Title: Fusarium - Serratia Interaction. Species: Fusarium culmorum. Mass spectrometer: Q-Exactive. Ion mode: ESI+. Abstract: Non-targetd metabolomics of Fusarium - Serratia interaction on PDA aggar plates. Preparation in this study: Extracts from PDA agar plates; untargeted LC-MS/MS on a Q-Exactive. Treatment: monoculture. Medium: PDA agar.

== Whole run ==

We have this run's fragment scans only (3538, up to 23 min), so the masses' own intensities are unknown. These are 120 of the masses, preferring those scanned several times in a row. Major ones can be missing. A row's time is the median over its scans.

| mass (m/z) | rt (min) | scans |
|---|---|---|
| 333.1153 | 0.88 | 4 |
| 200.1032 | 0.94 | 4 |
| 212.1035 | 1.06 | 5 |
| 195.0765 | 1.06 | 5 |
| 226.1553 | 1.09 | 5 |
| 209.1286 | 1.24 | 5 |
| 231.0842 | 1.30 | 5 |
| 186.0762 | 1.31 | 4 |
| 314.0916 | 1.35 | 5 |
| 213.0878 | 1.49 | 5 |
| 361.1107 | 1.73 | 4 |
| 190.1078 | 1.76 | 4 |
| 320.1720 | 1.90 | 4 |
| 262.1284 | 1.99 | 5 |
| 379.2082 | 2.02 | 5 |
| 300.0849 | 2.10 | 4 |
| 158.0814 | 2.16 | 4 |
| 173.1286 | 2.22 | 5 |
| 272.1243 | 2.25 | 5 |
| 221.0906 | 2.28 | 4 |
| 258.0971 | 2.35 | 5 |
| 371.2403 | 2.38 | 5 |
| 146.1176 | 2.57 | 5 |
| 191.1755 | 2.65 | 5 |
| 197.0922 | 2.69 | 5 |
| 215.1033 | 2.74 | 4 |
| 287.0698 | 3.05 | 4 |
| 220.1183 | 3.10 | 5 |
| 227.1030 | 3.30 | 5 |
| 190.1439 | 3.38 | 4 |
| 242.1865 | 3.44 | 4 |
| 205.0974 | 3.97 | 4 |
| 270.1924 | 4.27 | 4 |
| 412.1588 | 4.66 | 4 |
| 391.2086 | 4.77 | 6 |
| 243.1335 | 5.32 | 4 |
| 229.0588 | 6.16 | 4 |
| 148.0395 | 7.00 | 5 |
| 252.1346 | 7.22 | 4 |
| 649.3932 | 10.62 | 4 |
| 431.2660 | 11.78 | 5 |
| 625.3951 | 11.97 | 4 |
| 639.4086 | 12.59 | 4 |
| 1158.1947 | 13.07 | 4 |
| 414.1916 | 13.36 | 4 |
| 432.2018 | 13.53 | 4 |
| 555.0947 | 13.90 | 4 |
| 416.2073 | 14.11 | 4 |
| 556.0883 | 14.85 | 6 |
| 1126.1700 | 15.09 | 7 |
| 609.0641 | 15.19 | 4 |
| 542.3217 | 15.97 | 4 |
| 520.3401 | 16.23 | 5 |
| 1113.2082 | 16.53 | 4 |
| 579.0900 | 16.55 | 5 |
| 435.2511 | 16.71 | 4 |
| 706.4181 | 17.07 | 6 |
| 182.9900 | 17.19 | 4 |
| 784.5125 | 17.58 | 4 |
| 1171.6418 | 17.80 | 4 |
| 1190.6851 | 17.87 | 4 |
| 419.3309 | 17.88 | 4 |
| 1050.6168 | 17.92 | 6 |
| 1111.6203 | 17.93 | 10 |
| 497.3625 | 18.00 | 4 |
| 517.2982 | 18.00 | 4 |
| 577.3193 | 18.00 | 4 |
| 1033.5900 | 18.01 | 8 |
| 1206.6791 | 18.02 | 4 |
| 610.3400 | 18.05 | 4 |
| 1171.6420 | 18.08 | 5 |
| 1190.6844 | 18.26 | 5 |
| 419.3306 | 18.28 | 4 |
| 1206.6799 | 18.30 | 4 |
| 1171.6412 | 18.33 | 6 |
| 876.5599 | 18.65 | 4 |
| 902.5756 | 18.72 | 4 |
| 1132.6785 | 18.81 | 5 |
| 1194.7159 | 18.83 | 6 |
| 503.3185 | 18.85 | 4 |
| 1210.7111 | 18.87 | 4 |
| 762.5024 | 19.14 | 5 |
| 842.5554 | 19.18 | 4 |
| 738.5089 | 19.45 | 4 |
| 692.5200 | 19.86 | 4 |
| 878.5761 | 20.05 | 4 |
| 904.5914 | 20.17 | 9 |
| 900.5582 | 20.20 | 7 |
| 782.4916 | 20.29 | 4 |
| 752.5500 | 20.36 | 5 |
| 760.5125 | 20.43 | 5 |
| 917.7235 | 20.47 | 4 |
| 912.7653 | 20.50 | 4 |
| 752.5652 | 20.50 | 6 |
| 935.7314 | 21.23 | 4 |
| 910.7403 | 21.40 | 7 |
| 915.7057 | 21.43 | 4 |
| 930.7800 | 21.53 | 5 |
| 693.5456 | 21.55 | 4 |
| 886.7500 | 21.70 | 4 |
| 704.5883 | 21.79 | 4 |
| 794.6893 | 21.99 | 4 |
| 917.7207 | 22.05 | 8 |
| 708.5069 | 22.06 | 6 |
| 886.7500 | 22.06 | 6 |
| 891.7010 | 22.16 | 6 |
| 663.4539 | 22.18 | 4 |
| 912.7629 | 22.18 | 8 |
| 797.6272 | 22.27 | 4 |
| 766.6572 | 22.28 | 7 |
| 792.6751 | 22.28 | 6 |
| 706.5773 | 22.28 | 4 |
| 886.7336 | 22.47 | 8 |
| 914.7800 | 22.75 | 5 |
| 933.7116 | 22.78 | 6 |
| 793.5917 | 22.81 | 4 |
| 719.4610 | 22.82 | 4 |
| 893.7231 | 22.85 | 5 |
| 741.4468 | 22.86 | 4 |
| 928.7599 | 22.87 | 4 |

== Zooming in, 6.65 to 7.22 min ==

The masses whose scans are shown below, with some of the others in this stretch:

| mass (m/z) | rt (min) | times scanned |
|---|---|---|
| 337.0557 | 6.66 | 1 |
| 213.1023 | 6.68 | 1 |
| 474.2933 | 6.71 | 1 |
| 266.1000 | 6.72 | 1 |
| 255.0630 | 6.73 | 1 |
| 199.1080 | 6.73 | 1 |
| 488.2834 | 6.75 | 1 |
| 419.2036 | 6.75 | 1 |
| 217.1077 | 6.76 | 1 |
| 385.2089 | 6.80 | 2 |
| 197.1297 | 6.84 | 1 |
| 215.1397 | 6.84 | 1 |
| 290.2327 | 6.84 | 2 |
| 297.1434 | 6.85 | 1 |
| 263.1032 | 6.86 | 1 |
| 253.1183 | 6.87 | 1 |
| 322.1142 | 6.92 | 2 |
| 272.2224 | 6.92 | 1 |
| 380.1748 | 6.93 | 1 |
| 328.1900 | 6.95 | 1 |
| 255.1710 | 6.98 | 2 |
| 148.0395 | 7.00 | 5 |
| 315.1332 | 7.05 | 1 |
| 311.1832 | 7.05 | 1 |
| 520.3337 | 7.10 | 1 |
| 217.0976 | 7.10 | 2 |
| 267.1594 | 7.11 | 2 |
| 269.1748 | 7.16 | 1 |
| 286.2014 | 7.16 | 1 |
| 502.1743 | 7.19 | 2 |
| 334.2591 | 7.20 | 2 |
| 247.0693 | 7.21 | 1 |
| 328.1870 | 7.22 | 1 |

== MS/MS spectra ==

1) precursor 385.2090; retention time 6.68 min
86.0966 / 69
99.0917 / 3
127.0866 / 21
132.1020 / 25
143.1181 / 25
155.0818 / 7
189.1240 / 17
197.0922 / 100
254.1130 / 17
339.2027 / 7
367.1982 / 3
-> Ion C17H29N4O6+, likely [M+H]+ of C17H28N4O6; structure open.
Peak formulas, by exact mass:
- 86.0966 = C5H12N+
- 127.0866 = C6H11N2O+
- 132.1020 = C6H14NO2+
- 143.1181 = C7H15N2O+
- 155.0818 = C7H11N2O2+
- 189.1240 = C8H17N2O3+
- 197.0922 = C9H13N2O3+
- 254.1130 = C11H16N3O4+
- 339.2027 = C16H27N4O4+

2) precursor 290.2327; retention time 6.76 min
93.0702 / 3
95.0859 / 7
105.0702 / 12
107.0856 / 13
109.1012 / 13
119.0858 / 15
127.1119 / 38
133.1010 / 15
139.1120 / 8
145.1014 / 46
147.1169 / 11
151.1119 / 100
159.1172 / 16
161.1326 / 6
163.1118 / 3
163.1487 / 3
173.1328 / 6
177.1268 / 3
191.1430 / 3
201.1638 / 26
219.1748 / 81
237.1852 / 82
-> Ion C15H32NO4+, likely [M+NH4]+ of C15H28O4; structure open.
Peak formulas, by exact mass:
- 95.0859 = C7H11+
- 105.0702 = C8H9+
- 107.0856 = C8H11+
- 109.1012 = C8H13+
- 119.0858 = C9H11+
- 127.1119 = C8H15O+
- 133.1010 = C10H13+
- 139.1120 = C9H15O+
- 145.1014 = C11H13+
- 147.1169 = C11H15+
- 151.1119 = C10H15O+
- 159.1172 = C12H15+
- 161.1326 = C12H17+
- 173.1328 = C13H17+
- 201.1638 = C15H21+
- 219.1748 = C15H23O+
- 237.1852 = C15H25O2+

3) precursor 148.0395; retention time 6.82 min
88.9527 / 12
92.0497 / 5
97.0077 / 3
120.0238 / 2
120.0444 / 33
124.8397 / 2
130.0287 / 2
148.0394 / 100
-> Ion C8H6NO2+, likely [M+H]+ of C8H5NO2; structure open.
Peak formulas, by exact mass:
- 92.0497 = C6H6N+
- 120.0444 = C7H6NO+
- 148.0394 = C8H6NO2+ (precursor)
Candidates for C8H5NO2 [M+H]+, with the chance of each:
- Isatin, O=C1C(O)=Nc2ccccc21 (0.38)
- other (0.62)

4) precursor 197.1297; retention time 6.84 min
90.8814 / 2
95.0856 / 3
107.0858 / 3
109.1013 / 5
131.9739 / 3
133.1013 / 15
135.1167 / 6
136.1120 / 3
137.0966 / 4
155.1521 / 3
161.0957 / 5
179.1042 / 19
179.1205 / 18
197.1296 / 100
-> Ion formula probably C10H17N2O2+. A better scan would help confirm this.

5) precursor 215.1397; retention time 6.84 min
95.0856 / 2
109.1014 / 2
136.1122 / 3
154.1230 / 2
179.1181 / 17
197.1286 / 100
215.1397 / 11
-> [M+H]+, C10H18N2O3, C(=O)(O)CCCCCC1NC(=O)NC1C, Dethiobiotin [level 2].
Peak formulas, by exact mass:
- 95.0856 = C7H11+
- 109.1014 = C8H13+
- 136.1122 = C9H14N+
- 154.1230 = C9H16NO+
- 179.1181 = C10H15N2O+
- 197.1286 = C10H17N2O2+
- 215.1397 = C10H19N2O3+ (precursor)

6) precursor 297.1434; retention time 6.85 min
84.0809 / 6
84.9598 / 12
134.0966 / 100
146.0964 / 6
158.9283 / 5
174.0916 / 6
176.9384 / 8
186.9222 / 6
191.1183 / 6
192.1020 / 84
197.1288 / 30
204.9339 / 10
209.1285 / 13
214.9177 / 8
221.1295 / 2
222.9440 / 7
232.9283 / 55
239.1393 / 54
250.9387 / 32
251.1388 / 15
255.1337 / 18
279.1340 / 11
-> Ion C14H21N2O5+, likely [M+H]+ of C14H20N2O5; structure open.
Peak formulas, by exact mass:
- 84.0809 = C5H10N+
- 134.0966 = C9H12N+
- 146.0964 = C10H12N+
- 174.0916 = C11H12NO+
- 191.1183 = C11H15N2O+
- 192.1020 = C11H14NO2+
- 197.1288 = C10H17N2O2+
- 209.1285 = C11H17N2O2+
- 239.1393 = C12H19N2O3+
- 251.1388 = C13H19N2O3+
- 255.1337 = C12H19N2O4+
- 279.1340 = C14H19N2O4+
Candidates for C14H20N2O5 [M+H]+, with the chance of each:
- CC(=O)NC(CCCCn1cccc1C(=O)CO)C(=O)O (in silico) (0.11)
- CC(=O)NC(CCCCn1c(C=O)ccc1CO)C(=O)O (in silico) (0.03)
- other (0.86)

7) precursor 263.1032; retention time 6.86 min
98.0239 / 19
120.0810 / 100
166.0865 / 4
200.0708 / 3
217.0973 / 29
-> Ion C13H15N2O4+, likely [M+H]+ of C13H14N2O4; structure open. Class: Carboxylic acids and derivatives.
Peak formulas, by exact mass:
- 98.0239 = C4H4NO2+
- 120.0810 = C8H10N+
- 166.0865 = C9H12NO2+
- 217.0973 = C12H13N2O2+
Candidates for C13H14N2O4 [M+H]+, with the chance of each:
- NC(=O)C=CC(=O)NC(Cc1ccccc1)C(=O)O (in silico) (0.16)
- other (0.84)

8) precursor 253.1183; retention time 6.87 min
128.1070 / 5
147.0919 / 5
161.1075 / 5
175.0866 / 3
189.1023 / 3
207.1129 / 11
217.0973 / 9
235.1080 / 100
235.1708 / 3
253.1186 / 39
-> Ion C12H17N2O4+, likely [M+H]+ of C12H16N2O4; structure open.
Peak formulas, by exact mass:
- 128.1070 = C7H14NO+
- 147.0919 = C9H11N2+
- 161.1075 = C10H13N2+
- 207.1129 = C11H15N2O2+
- 217.0973 = C12H13N2O2+
- 235.1080 = C12H15N2O3+
- 253.1186 = C12H17N2O4+ (precursor)
Candidates for C12H16N2O4 [M+H]+, with the chance of each:
- 3-ethyl-2,5-pyrazinedipropanoic acid, CCc1nc(CCC(=O)O)cnc1CCC(=O)O (0.17)
- Cc1nc(CCC(=O)O)c(C)nc1CCC(=O)O (0.13)
- OCC1Cc2nc3c(nc2CO1)C(CO)OCC3 (0.05)
- other (0.65)

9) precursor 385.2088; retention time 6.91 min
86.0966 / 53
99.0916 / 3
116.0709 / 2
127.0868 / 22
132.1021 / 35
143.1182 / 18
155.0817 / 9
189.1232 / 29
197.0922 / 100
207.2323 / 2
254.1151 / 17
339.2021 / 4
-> Ion C17H29N4O6+, likely [M+H]+ of C17H28N4O6; structure open.
Peak formulas, by exact mass:
- 86.0966 = C5H12N+
- 127.0868 = C6H11N2O+
- 132.1021 = C6H14NO2+
- 143.1182 = C7H15N2O+
- 155.0817 = C7H11N2O2+
- 189.1232 = C8H17N2O3+
- 197.0922 = C9H13N2O3+

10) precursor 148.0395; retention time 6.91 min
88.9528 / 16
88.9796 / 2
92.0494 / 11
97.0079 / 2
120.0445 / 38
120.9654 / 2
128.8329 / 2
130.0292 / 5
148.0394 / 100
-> Ion C8H6NO2+, likely [M+H]+ of C8H5NO2; structure open.
Peak formulas, by exact mass:
- 92.0494 = C6H6N+
- 120.0445 = C7H6NO+
- 148.0394 = C8H6NO2+ (precursor)
Candidates for C8H5NO2 [M+H]+, with the chance of each:
- Isatin, O=C1C(O)=Nc2ccccc21 (0.38)
- other (0.62)

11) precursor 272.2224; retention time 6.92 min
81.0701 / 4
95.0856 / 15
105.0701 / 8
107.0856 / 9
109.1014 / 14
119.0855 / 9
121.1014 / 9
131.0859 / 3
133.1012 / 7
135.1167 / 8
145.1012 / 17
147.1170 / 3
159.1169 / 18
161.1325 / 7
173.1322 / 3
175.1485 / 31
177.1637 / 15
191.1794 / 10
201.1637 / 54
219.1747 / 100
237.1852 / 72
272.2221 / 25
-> Ion C15H30NO3+, likely [M+NH4]+ of C15H26O3; structure open.
Peak formulas, by exact mass:
- 95.0856 = C7H11+
- 105.0701 = C8H9+
- 107.0856 = C8H11+
- 109.1014 = C8H13+
- 119.0855 = C9H11+
- 121.1014 = C9H13+
- 133.1012 = C10H13+
- 135.1167 = C10H15+
- 145.1012 = C11H13+
- 159.1169 = C12H15+
- 161.1325 = C12H17+
- 175.1485 = C13H19+
- 177.1637 = C13H21+
- 191.1794 = C14H23+
- 201.1637 = C15H21+
- 219.1747 = C15H23O+
- 237.1852 = C15H25O2+
- 272.2221 = C15H30NO3+ (precursor)

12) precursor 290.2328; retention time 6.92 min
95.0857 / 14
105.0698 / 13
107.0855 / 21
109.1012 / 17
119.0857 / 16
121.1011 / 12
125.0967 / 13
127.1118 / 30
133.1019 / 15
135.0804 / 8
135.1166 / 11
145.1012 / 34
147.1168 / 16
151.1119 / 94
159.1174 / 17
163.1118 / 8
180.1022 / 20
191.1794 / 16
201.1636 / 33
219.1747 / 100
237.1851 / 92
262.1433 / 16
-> Ion C15H32NO4+, likely [M+NH4]+ of C15H28O4; structure open.
Peak formulas, by exact mass:
- 95.0857 = C7H11+
- 105.0698 = C8H9+
- 107.0855 = C8H11+
- 109.1012 = C8H13+
- 119.0857 = C9H11+
- 121.1011 = C9H13+
- 125.0967 = C8H13O+
- 127.1118 = C8H15O+
- 133.1019 = C10H13+
- 135.0804 = C9H11O+
- 135.1166 = C10H15+
- 145.1012 = C11H13+
- 147.1168 = C11H15+
- 151.1119 = C10H15O+
- 159.1174 = C12H15+
- 191.1794 = C14H23+
- 201.1636 = C15H21+
- 219.1747 = C15H23O+
- 237.1851 = C15H25O2+

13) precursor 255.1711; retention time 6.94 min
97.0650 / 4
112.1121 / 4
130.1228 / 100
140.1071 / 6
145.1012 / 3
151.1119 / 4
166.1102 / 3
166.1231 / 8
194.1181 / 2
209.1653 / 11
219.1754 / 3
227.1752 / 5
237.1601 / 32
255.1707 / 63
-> Ion C13H23N2O3+, likely [M+H]+ of C13H22N2O3; structure open.
Peak formulas, by exact mass:
- 112.1121 = C7H14N+
- 130.1228 = C7H16NO+
- 140.1071 = C8H14NO+
- 166.1231 = C10H16NO+
- 209.1653 = C12H21N2O+
- 227.1752 = C12H23N2O2+
- 237.1601 = C13H21N2O2+
- 255.1707 = C13H23N2O3+ (precursor)

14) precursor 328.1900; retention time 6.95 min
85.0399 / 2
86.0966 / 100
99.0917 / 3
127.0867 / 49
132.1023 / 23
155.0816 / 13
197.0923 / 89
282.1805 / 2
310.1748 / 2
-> Fragments with one fitting formula: 132.1023 C6H14NO2+, 127.0867 C6H11N2O+, 86.0966 C5H12N+. Often a marker: 86.0966 (leucine or isoleucine immonium); isomers are possible. No formula scored well. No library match.

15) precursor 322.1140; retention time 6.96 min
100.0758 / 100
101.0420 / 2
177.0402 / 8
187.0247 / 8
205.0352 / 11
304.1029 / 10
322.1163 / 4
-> Ion formula probably C13H24NO4S2+.
Peak formulas, by exact mass:
- 100.0758 = C5H10NO+
- 177.0402 = C7H13OS2+
- 187.0247 = C8H11OS2+
- 205.0352 = C8H13O2S2+
- 304.1029 = C13H22NO3S2+
- 322.1163 = C13H24NO4S2+ (precursor)

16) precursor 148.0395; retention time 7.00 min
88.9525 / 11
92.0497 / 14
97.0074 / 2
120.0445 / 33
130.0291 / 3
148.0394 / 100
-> Ion C8H6NO2+, likely [M+H]+ of C8H5NO2; structure open.
Peak formulas, by exact mass:
- 92.0497 = C6H6N+
- 120.0445 = C7H6NO+
- 148.0394 = C8H6NO2+ (precursor)
Candidates for C8H5NO2 [M+H]+, with the chance of each:
- Isatin, O=C1C(O)=Nc2ccccc21 (0.38)
- other (0.62)

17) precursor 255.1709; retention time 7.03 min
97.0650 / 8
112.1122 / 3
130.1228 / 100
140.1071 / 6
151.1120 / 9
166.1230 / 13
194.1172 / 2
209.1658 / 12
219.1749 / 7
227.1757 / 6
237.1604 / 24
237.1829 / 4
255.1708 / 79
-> Ion C13H23N2O3+, likely [M+H]+ of C13H22N2O3; structure open.
Peak formulas, by exact mass:
- 97.0650 = C6H9O+
- 130.1228 = C7H16NO+
- 140.1071 = C8H14NO+
- 151.1120 = C10H15O+
- 166.1230 = C10H16NO+
- 209.1658 = C12H21N2O+
- 227.1757 = C12H23N2O2+
- 237.1604 = C13H21N2O2+
- 255.1708 = C13H23N2O3+ (precursor)

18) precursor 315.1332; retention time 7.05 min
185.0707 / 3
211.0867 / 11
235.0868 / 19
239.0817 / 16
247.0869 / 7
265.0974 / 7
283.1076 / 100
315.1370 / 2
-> Ion C17H19N2O4+, likely [M+H]+ of C17H18N2O4; structure open. Class: Harmala alkaloids.
Peak formulas, by exact mass:
- 211.0867 = C13H11N2O+
- 235.0868 = C15H11N2O+
- 239.0817 = C14H11N2O2+
- 247.0869 = C16H11N2O+
- 265.0974 = C16H13N2O2+
- 283.1076 = C16H15N2O3+
- 315.1370 = C17H19N2O4+ (precursor)
Candidates for C17H18N2O4 [M+H]+, with the chance of each:
- COC(CC(=O)c1nccc2c1[nH]c1ccccc12)C(O)CO (in silico) (0.18)
- other (0.82)

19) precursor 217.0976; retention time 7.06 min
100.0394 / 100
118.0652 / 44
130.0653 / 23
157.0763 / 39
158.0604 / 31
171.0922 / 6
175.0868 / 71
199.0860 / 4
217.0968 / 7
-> Composition C12H13N2O2+; not identified further.
Peak formulas, by exact mass:
- 100.0394 = C4H6NO2+
- 118.0652 = C8H8N+
- 130.0653 = C9H8N+
- 157.0763 = C10H9N2+
- 158.0604 = C10H8NO+
- 171.0922 = C11H11N2+
- 175.0868 = C10H11N2O+
- 199.0860 = C12H11N2O+
- 217.0968 = C12H13N2O2+ (precursor)

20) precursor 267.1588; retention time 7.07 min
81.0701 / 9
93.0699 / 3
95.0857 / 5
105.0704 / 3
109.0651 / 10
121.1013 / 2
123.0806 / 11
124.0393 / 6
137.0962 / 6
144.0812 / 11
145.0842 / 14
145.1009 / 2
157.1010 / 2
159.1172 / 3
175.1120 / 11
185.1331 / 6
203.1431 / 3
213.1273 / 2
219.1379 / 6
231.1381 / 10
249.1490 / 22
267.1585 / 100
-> Ion C15H23O4+, likely [M+H]+ of C15H22O4; structure open.
Peak formulas, by exact mass:
- 81.0701 = C6H9+
- 93.0699 = C7H9+
- 95.0857 = C7H11+
- 105.0704 = C8H9+
- 109.0651 = C7H9O+
- 121.1013 = C9H13+
- 123.0806 = C8H11O+
- 137.0962 = C9H13O+
- 145.1009 = C11H13+
- 157.1010 = C12H13+
- 159.1172 = C12H15+
- 175.1120 = C12H15O+
- 185.1331 = C14H17+
- 203.1431 = C14H19O+
- 213.1273 = C15H17O+
- 219.1379 = C14H19O2+
- 231.1381 = C15H19O2+
- 249.1490 = C15H21O3+
- 267.1585 = C15H23O4+ (precursor)

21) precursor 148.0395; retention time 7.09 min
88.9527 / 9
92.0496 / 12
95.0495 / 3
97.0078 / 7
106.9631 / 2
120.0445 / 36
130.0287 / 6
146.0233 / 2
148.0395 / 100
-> Composition C8H6NO2+; not identified further.
Peak formulas, by exact mass:
- 92.0496 = C6H6N+
- 120.0445 = C7H6NO+
- 148.0395 = C8H6NO2+ (precursor)

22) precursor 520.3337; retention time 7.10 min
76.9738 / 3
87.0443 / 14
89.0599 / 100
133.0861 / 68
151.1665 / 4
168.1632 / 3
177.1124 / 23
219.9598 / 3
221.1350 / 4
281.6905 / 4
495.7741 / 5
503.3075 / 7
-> undecaethylene glycol, C22H46O12, [M+NH4]+, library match (level 2). SMILES OCCOCCOCCOCCOCCOCCOCCOCCOCCOCCOCCO.
Peak formulas, by exact mass:
- 87.0443 = C4H7O2+
- 89.0599 = C4H9O2+ (*CCOCCO)
- 133.0861 = C6H13O3+ (*CCOCCOCCO)
- 177.1124 = C8H17O4+ (*CCOCCOCCOCCO)
- 503.3075 = C22H47O12+

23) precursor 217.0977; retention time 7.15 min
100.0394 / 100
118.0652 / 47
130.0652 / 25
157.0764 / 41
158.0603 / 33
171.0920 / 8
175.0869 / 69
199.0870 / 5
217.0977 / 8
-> Composition C12H13N2O2+; not identified further. Class: Indoles and derivatives.
Peak formulas, by exact mass:
- 100.0394 = C4H6NO2+
- 118.0652 = C8H8N+
- 130.0652 = C9H8N+
- 157.0764 = C10H9N2+
- 158.0603 = C10H8NO+
- 171.0920 = C11H11N2+
- 175.0869 = C10H11N2O+
- 199.0870 = C12H11N2O+
- 217.0977 = C12H13N2O2+ (precursor)

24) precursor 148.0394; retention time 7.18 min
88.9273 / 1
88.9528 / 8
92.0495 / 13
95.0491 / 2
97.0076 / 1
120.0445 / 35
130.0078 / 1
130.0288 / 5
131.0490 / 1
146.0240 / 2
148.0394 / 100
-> Composition C8H6NO2+; not identified further.
Peak formulas, by exact mass:
- 92.0495 = C6H6N+
- 120.0445 = C7H6NO+
- 148.0394 = C8H6NO2+ (precursor)

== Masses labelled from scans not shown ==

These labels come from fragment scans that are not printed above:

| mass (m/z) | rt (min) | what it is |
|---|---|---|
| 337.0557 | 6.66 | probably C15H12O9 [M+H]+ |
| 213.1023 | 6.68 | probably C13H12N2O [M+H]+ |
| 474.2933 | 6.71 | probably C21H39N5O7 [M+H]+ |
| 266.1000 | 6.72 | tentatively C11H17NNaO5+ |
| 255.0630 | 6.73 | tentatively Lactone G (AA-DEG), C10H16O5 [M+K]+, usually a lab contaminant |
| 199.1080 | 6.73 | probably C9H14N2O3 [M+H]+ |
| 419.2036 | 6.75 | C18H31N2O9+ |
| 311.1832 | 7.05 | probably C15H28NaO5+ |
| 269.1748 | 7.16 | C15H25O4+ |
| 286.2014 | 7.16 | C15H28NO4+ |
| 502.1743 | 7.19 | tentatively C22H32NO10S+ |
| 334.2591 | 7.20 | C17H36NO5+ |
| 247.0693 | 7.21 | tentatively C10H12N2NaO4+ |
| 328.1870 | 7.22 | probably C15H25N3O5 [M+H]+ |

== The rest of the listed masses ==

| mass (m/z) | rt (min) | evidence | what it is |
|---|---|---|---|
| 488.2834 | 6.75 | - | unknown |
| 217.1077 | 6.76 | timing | probably [M+H]+ of the molecule that gives 255.0630 (tentatively Lactone G (AA-DEG)), usually a lab contaminant |
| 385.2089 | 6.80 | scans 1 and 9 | probably C17H28N4O6 [M+H]+ |
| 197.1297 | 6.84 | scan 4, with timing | probably [M+H-H2O]+ of the molecule that gives 215.1397 (putatively Dethiobiotin) |
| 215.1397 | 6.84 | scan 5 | putatively Dethiobiotin, C10H18N2O3 [M+H]+ |
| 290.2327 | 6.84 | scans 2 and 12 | probably C15H28O4 [M+NH4]+ |
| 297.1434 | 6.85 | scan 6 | probably C14H20N2O5 [M+H]+ |
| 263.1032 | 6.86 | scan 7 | probably C13H14N2O4 [M+H]+ |
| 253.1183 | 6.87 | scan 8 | probably C12H16N2O4 [M+H]+ |
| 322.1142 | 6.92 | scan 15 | tentatively C13H24NO4S2+ |
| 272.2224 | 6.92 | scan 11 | probably C15H26O3 [M+NH4]+ |
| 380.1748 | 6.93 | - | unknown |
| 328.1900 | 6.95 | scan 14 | unknown |
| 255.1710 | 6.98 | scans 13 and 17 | probably C13H22N2O3 [M+H]+ |
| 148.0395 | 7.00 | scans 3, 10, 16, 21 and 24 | probably C8H5NO2 [M+H]+ |
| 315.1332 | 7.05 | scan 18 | probably C17H18N2O4 [M+H]+ |
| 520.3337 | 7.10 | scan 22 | putatively undecaethylene glycol, C22H46O12 [M+NH4]+, usually a lab contaminant |
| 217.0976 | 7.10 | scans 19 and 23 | C12H13N2O2+ |
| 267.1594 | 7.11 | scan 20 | probably C15H22O4 [M+H]+ |

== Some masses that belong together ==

- At 6.73 min, 2 masses probably come from one molecule, tentatively Lactone G (AA-DEG) (C10H16O5), usually a lab contaminant: 255.0630 [M+K]+ and 217.1077 [M+H]+.
- At 6.84 min, 2 masses probably come from one molecule, putatively Dethiobiotin (C10H18N2O3): 215.1397 [M+H]+ and 197.1297 [M+H-H2O]+.